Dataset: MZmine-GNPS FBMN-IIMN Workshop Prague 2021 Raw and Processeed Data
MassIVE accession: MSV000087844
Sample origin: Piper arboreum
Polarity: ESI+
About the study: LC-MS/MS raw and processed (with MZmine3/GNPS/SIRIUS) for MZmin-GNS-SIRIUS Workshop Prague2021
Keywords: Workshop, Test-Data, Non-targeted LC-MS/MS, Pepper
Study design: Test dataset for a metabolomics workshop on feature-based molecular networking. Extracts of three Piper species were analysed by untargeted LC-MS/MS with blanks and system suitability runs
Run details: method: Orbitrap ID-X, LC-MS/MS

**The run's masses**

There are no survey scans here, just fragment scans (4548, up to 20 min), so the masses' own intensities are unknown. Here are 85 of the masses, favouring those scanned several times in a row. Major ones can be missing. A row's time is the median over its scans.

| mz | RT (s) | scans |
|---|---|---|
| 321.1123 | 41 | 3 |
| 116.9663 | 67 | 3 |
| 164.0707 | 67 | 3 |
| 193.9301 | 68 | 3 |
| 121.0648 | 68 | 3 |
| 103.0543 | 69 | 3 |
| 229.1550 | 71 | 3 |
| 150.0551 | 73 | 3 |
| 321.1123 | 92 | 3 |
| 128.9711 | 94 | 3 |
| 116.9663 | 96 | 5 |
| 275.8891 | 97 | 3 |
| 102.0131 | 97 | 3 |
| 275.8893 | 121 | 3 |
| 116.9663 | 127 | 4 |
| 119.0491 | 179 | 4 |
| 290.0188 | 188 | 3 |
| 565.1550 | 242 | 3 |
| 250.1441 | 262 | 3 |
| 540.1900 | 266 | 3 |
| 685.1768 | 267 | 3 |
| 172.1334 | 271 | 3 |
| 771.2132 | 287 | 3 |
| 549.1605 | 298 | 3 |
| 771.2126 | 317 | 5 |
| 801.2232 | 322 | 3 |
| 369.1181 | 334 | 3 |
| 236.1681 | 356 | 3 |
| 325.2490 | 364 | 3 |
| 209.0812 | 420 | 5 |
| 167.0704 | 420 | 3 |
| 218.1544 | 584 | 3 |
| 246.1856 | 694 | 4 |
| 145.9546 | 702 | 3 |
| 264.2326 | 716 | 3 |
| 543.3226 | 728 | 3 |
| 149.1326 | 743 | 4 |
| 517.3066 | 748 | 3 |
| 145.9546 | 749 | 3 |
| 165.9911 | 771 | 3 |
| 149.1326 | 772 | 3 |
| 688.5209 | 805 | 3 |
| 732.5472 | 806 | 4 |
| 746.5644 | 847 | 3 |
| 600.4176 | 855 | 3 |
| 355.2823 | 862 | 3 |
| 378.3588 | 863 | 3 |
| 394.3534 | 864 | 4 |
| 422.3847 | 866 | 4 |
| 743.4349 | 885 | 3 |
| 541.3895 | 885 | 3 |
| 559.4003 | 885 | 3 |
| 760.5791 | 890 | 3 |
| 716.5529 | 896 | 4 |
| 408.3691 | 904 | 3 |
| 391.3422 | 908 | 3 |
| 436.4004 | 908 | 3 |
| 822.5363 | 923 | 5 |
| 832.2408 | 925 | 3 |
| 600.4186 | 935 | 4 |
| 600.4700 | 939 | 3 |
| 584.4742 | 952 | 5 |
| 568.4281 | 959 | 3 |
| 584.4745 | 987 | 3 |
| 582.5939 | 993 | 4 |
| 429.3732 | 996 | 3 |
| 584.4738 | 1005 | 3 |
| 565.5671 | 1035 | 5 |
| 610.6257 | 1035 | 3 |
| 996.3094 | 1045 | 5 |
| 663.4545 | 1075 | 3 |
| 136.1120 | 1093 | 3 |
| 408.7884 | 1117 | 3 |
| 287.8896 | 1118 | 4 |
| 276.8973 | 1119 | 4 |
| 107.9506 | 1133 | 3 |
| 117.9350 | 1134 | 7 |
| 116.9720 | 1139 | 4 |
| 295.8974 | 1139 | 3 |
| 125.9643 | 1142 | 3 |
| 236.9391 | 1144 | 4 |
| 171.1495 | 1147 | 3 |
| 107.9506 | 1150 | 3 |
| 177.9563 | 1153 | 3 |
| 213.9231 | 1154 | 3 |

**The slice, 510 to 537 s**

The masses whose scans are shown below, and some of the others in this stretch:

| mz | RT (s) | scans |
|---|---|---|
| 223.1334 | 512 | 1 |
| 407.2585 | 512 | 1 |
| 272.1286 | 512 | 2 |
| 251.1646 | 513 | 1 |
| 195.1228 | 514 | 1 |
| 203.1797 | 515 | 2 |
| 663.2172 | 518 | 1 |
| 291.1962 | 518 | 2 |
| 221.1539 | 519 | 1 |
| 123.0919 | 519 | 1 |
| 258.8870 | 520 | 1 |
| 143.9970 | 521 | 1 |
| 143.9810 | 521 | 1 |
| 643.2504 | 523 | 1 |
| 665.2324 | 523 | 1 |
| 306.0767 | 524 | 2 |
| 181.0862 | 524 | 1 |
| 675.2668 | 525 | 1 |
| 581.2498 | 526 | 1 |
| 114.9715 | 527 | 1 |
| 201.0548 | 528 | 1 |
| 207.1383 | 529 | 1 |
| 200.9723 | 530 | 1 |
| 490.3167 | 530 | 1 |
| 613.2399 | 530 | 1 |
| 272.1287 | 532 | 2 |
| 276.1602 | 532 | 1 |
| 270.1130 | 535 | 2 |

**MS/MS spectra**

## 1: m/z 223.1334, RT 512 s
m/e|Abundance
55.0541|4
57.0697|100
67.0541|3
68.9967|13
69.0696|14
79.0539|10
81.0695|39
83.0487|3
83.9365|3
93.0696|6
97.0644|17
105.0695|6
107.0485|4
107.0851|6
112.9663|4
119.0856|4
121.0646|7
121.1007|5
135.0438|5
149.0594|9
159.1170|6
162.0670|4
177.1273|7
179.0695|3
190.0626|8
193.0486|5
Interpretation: Ion formula C13H19O3+; adduct and structure open.
Assigned peaks:
- 177.1273: C12H17O+ loss of CH2O2
- 159.1170: C12H15+ loss of CH2O2 + H2O
- 149.0594: C9H9O2+ loss of C4H10O
- 135.0438: C8H7O2+ loss of C5H12O
- 121.1007: C9H13+
- 121.0646: C8H9O+
- 107.0851: C8H11+
- 105.0695: C8H9+
- 97.0644: C6H9O+
- 93.0696: C7H9+
- 81.0695: C6H9+
- 79.0539: C6H7+
- 69.0696: C5H9+
- 68.9967: C3HO2+
- 57.0697: C4H9+

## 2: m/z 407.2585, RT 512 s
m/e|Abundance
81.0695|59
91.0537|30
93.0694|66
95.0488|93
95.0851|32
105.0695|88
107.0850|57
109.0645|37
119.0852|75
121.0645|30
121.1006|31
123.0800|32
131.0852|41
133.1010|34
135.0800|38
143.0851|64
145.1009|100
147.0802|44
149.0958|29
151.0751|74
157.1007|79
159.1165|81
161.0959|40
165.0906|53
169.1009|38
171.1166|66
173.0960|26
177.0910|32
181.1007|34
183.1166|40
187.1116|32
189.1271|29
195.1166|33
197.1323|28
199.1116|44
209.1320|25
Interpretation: Best ion formula, uncertain: C27H35O3+.
Assigned peaks:
- 209.1320: C16H17+
- 199.1116: C14H15O+
- 197.1323: C15H17+
- 195.1166: C15H15+
- 189.1271: C13H17O+
- 187.1116: C13H15O+
- 183.1166: C14H15+
- 181.1007: C14H13+
- 177.0910: C11H13O2+
- 173.0960: C12H13O+
- 171.1166: C13H15+
- 169.1009: C13H13+
- 165.0906: C10H13O2+
- 161.0959: C11H13O+
- 159.1165: C12H15+
- 157.1007: C12H13+
- 151.0751: C9H11O2+
- 149.0958: C10H13O+
- 147.0802: C10H11O+
- 145.1009: C11H13+
- 143.0851: C11H11+
- 135.0800: C9H11O+
- 133.1010: C10H13+
- 131.0852: C10H11+
- 123.0800: C8H11O+
- 121.1006: C9H13+
- 121.0645: C8H9O+
- 119.0852: C9H11+
- 109.0645: C7H9O+
- 107.0850: C8H11+
- 105.0695: C8H9+
- 95.0851: C7H11+
- 95.0488: C6H7O+
- 93.0694: C7H9+
- 91.0537: C7H7+
- 81.0695: C6H9+

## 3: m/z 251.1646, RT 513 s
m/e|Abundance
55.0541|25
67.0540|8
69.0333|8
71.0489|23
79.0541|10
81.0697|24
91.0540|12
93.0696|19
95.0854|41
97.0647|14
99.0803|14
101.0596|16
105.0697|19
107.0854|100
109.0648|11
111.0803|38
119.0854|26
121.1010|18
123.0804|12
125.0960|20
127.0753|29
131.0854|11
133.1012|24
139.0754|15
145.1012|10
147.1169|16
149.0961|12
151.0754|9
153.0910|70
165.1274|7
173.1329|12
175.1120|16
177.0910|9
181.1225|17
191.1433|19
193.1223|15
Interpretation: Likely formula C15H22O3 ([M+H]+, ion C15H23O3+).
Assigned peaks:
- 193.1223: C12H17O2+ loss of C3H6O
- 191.1433: C13H19O+ loss of C2H4O2
- 181.1225: C11H17O2+ loss of C4H6O
- 177.0910: C11H13O2+ loss of C4H10O
- 175.1120: C12H15O+ loss of C3H8O2
- 173.1329: C13H17+ loss of C2H6O3
- 165.1274: C11H17O+ loss of C4H6O2
- 153.0910: C9H13O2+ loss of C6H10O
- 151.0754: C9H11O2+
- 149.0961: C10H13O+
- 147.1169: C11H15+
- 145.1012: C11H13+
- 139.0754: C8H11O2+
- 133.1012: C10H13+
- 131.0854: C10H11+
- 127.0753: C7H11O2+
- 125.0960: C8H13O+
- 123.0804: C8H11O+
- 121.1010: C9H13+
- 119.0854: C9H11+
- 111.0803: C7H11O+
- 109.0648: C7H9O+
- 107.0854: C8H11+
- 105.0697: C8H9+
- 101.0596: C5H9O2+
- 99.0803: C6H11O+
- 97.0647: C6H9O+
- 95.0854: C7H11+
- 93.0696: C7H9+
- 91.0540: C7H7+
- 81.0697: C6H9+
- 79.0541: C6H7+
- 71.0489: C4H7O+
- 69.0333: C4H5O+
- 67.0540: C5H7+
- 55.0541: C4H7+

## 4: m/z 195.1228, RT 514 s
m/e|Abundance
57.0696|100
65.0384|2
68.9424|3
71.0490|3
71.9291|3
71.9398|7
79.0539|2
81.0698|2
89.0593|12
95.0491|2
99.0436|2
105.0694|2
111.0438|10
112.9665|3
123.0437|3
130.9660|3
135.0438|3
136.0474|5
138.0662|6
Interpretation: Likely formula C8H18O5 ([M+H]+, ion C8H19O5+).
Assigned peaks:
- 111.0438: C6H7O2+
- 89.0593: C4H9O2+
- 57.0696: C4H9+
Structure candidates for C8H18O5 [M+H]+, most likely first:
- 1-[1-[1-(1-hydroxyethoxy)ethoxy]ethoxy]ethanol, CC(O)OC(C)OC(C)OC(C)O: 0.09
- 1-butoxyperoxyperoxybutane, CCCCOOOOOCCCC: 0.05
- 2-methyl-2-[(2-methylpropan-2-yl)oxyperoxyperoxy]propane, CC(C)(C)OOOOOC(C)(C)C: 0.05
- not listed: 0.81

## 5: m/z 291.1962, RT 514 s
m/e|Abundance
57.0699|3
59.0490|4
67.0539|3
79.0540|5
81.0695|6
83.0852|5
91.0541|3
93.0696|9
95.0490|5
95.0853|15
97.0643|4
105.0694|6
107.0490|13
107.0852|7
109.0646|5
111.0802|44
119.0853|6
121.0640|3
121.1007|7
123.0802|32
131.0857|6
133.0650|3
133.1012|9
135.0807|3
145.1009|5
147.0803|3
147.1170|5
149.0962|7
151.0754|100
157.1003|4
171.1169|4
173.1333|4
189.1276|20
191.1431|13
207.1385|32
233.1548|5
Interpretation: Ion formula C18H27O3+; adduct and structure open.
Assigned peaks:
- 191.1431: C13H19O+
- 189.1276: C13H17O+
- 151.0754: C9H11O2+
- 149.0962: C10H13O+
- 147.1170: C11H15+
- 145.1009: C11H13+
- 133.1012: C10H13+
- 131.0857: C10H11+
- 123.0802: C8H11O+
- 121.1007: C9H13+
- 119.0853: C9H11+
- 111.0802: C7H11O+
- 109.0646: C7H9O+
- 107.0852: C8H11+
- 107.0490: C7H7O+
- 105.0694: C8H9+
- 97.0643: C6H9O+
- 95.0853: C7H11+
- 95.0490: C6H7O+
- 93.0696: C7H9+
- 83.0852: C6H11+
- 81.0695: C6H9+
- 79.0540: C6H7+

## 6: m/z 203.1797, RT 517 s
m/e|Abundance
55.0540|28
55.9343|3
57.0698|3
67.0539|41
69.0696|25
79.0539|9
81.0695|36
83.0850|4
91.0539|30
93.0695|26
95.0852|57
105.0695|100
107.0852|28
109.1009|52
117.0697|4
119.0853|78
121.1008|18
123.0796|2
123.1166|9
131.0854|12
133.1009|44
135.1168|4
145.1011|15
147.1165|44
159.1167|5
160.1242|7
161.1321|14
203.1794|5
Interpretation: Ion formula C15H23+; adduct and structure open.
Assigned peaks:
- 203.1794: precursor
- 161.1321: C12H17+ loss of C3H6
- 159.1167: C12H15+ loss of C3H8
- 147.1165: C11H15+ loss of C4H8
- 145.1011: C11H13+ loss of C4H10
- 133.1009: C10H13+ loss of C5H10
- 131.0854: C10H11+ loss of C5H12
- 123.1166: C9H15+ loss of C6H8
- 121.1008: C9H13+ loss of C6H10
- 119.0853: C9H11+ loss of C6H12
- 117.0697: C9H9+ loss of C6H14
- 109.1009: C8H13+ loss of C7H10
- 107.0852: C8H11+ loss of C7H12
- 105.0695: C8H9+ loss of C7H14
- 95.0852: C7H11+
- 93.0695: C7H9+
- 91.0539: C7H7+
- 83.0850: C6H11+
- 81.0695: C6H9+
- 79.0539: C6H7+
- 69.0696: C5H9+
- 67.0539: C5H7+
- 55.0540: C4H7+

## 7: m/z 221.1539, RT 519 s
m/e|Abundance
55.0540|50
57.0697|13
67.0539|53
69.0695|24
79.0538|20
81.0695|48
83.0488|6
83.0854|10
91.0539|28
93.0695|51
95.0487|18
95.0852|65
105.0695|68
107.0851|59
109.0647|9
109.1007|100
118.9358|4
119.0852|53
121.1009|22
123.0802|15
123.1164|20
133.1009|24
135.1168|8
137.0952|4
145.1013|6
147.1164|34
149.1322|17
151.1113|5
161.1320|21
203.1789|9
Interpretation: Ion formula C14H21O2+; adduct and structure open.
Assigned peaks:
- 161.1320: C12H17+ loss of C2H4O2
- 151.1113: C10H15O+ loss of C4H6O
- 149.1322: C11H17+ loss of C3H4O2
- 147.1164: C11H15+ loss of C3H6O2
- 145.1013: C11H13+ loss of C3H8O2
- 137.0952: C9H13O+ loss of C5H8O
- 135.1168: C10H15+ loss of C4H6O2
- 133.1009: C10H13+ loss of C4H8O2
- 123.1164: C9H15+ loss of C5H6O2
- 123.0802: C8H11O+ loss of C6H10O
- 121.1009: C9H13+
- 119.0852: C9H11+
- 109.1007: C8H13+
- 109.0647: C7H9O+
- 107.0851: C8H11+
- 105.0695: C8H9+
- 95.0852: C7H11+
- 95.0487: C6H7O+
- 93.0695: C7H9+
- 91.0539: C7H7+
- 83.0854: C6H11+
- 83.0488: C5H7O+
- 81.0695: C6H9+
- 79.0538: C6H7+
- 69.0695: C5H9+
- 67.0539: C5H7+
- 57.0697: C4H9+
- 55.0540: C4H7+

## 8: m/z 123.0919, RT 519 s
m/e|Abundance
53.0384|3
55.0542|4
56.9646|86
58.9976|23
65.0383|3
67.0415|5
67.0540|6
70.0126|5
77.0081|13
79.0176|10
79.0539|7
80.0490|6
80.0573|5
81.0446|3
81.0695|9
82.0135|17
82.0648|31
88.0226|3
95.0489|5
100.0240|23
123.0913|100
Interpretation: Low-mass fragments fit 82.0648 C5H8N+, 81.0695 C6H9+, 80.0490 C5H6N+, 79.0539 C6H7+, 67.0540 C5H7+.

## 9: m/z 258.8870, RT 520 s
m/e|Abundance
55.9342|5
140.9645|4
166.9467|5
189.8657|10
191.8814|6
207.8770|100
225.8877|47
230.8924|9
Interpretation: Reads as inorganic or metal-containing ion.

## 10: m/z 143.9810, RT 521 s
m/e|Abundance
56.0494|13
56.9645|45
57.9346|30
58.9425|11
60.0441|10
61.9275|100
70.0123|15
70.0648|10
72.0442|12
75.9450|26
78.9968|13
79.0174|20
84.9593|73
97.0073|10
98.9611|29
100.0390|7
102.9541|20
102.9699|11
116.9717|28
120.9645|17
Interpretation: Reads as inorganic or metal-containing ion.

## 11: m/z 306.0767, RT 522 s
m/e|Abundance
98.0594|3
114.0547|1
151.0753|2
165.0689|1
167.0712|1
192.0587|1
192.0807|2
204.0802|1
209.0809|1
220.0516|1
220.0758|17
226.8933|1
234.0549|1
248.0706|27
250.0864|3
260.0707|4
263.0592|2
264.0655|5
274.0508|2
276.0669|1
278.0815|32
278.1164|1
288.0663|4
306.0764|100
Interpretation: Likely formula C18H11NO4 ([M+H]+, ion C18H12NO4+).
Assigned peaks:
- 306.0764: precursor
- 278.0815: C17H12NO3+ loss of CO
- 264.0655: C16H10NO3+ loss of C2H2O
- 260.0707: C17H10NO2+ loss of CH2O2
- 250.0864: C16H12NO2+ loss of C2O2
- 248.0706: C16H10NO2+ loss of C2H2O2
- 220.0758: C15H10NO+ loss of C3H2O3
- 192.0807: C14H10N+
Structure candidates for C18H11NO4 [M+H]+, most likely first:
- Cepharadione A, CN1C(=O)C(=O)c2cc3c(c4c2c1cc1ccccc14)OCO3: 0.23
- not listed: 0.77

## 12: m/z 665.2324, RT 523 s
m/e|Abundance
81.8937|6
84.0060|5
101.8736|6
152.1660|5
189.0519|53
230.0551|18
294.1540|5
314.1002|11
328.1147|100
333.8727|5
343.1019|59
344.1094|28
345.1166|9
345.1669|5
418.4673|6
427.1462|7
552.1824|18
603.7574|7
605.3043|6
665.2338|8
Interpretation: Candidate ion formulas, none certain: C32H38N2NaO12+ 0.36.

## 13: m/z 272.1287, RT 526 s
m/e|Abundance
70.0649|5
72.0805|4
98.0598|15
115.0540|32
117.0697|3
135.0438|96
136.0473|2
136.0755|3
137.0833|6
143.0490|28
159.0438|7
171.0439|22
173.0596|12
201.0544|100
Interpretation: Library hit: Piperyline; C16H17NO3; [M+H]+; O=C(C=CC=Cc1ccc2c(c1)OCO2)N1CCCC1.
Assigned peaks:
- 201.0544: C12H9O3+ loss of C4H9N
- 173.0596: C11H9O2+ loss of C5H9NO
- 171.0439: C11H7O2+
- 159.0438: C10H7O2+
- 143.0490: C10H7O+
- 136.0755: C8H10NO+
- 135.0438: C8H7O2+
- 117.0697: C9H9+
- 115.0540: C9H7+
- 98.0598: C5H8NO+

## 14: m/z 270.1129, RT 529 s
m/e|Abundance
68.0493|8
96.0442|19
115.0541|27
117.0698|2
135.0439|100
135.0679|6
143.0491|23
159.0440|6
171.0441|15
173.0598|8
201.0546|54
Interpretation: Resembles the [M+H]+ spectrum of Piperine (O=C(C=CC=Cc1ccc2c(c1)OCO2)N1CCCCC1, m/z 286.1438); the precursor differs by -CH4. (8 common, 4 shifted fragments) Ion C16H16NO3+, neutral C16H15NO3.
Assigned peaks:
- 201.0546: C12H9O3+ loss of C4H7N
- 173.0598: C11H9O2+ loss of C5H7NO
- 171.0441: C11H7O2+ loss of C5H9NO
- 159.0440: C10H7O2+
- 143.0491: C10H7O+
- 135.0439: C8H7O2+
- 117.0698: C9H9+
- 115.0541: C9H7+
- 96.0442: C5H6NO+
- 68.0493: C4H6N+

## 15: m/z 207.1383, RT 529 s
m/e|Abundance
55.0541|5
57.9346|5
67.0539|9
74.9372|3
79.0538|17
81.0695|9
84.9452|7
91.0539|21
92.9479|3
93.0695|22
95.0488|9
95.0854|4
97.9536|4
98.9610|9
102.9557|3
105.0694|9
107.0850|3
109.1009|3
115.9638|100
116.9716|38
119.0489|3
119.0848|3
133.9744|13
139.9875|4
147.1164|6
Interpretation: Best ion formula, uncertain: C13H19O2+. Some main peaks are unassigned, so the spectrum may be mixed.

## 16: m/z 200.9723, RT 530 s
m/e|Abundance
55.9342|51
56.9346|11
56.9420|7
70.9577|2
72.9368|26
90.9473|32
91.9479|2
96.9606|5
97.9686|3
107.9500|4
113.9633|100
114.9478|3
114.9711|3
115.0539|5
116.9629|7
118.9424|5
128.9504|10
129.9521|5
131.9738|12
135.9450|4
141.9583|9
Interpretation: Reads as inorganic or metal-containing ion.

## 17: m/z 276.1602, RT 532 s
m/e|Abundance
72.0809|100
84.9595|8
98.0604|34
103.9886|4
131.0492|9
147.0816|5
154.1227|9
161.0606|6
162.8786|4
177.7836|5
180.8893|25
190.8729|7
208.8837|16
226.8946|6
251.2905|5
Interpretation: Likely formula C16H21NO3 ([M+H]+, ion C16H22NO3+). Likely class: Benzodioxoles.
Assigned peaks:
- 154.1227: C9H16NO+
- 131.0492: C9H7O+
- 98.0604: C5H8NO+
- 72.0809: C4H10N+
Structure candidates for C16H21NO3 [M+H]+, most likely first:
- 5-(1,3-benzodioxol-5-yl)-1-pyrrolidin-1-ylpentan-1-one, O=C(CCCCc1ccc2c(c1)OCO2)N1CCCC1: 0.49
- not listed: 0.51

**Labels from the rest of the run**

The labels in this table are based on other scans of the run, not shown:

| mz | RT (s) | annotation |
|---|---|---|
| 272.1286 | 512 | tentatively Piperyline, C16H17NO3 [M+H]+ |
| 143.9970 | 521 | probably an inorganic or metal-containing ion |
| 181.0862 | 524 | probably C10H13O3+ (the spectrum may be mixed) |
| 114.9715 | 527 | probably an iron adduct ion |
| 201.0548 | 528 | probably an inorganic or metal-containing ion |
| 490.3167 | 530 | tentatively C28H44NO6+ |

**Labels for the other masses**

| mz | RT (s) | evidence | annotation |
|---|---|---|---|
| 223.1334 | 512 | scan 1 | C13H19O3+ |
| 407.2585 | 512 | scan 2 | tentatively C27H35O3+ |
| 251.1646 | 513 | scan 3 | probably C15H22O3 [M+H]+ |
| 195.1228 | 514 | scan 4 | probably C8H18O5 [M+H]+ |
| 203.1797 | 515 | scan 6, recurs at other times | C15H23+ (perhaps background, or a peak's tail) |
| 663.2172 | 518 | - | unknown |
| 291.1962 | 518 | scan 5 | C18H27O3+ |
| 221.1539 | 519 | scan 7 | C14H21O2+ |
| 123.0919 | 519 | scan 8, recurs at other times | unknown (perhaps background, or a peak's tail) |
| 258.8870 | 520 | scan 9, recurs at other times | probably an inorganic or metal-containing ion (perhaps background, or a peak's tail) |
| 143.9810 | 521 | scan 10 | probably an inorganic or metal-containing ion |
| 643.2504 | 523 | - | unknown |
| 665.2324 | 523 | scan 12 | unknown |
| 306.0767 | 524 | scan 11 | probably C18H11NO4 [M+H]+ |
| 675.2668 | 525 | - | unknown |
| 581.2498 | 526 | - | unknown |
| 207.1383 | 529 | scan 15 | tentatively C13H19O2+ (the spectrum may be mixed) |
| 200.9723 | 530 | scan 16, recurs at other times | probably an inorganic or metal-containing ion (perhaps background, or a peak's tail) |
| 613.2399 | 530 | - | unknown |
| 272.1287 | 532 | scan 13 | putatively Piperyline, C16H17NO3 [M+H]+ |
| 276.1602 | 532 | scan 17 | probably C16H21NO3 [M+H]+ |
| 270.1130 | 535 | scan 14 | probably C16H15NO3 [M+H]+ |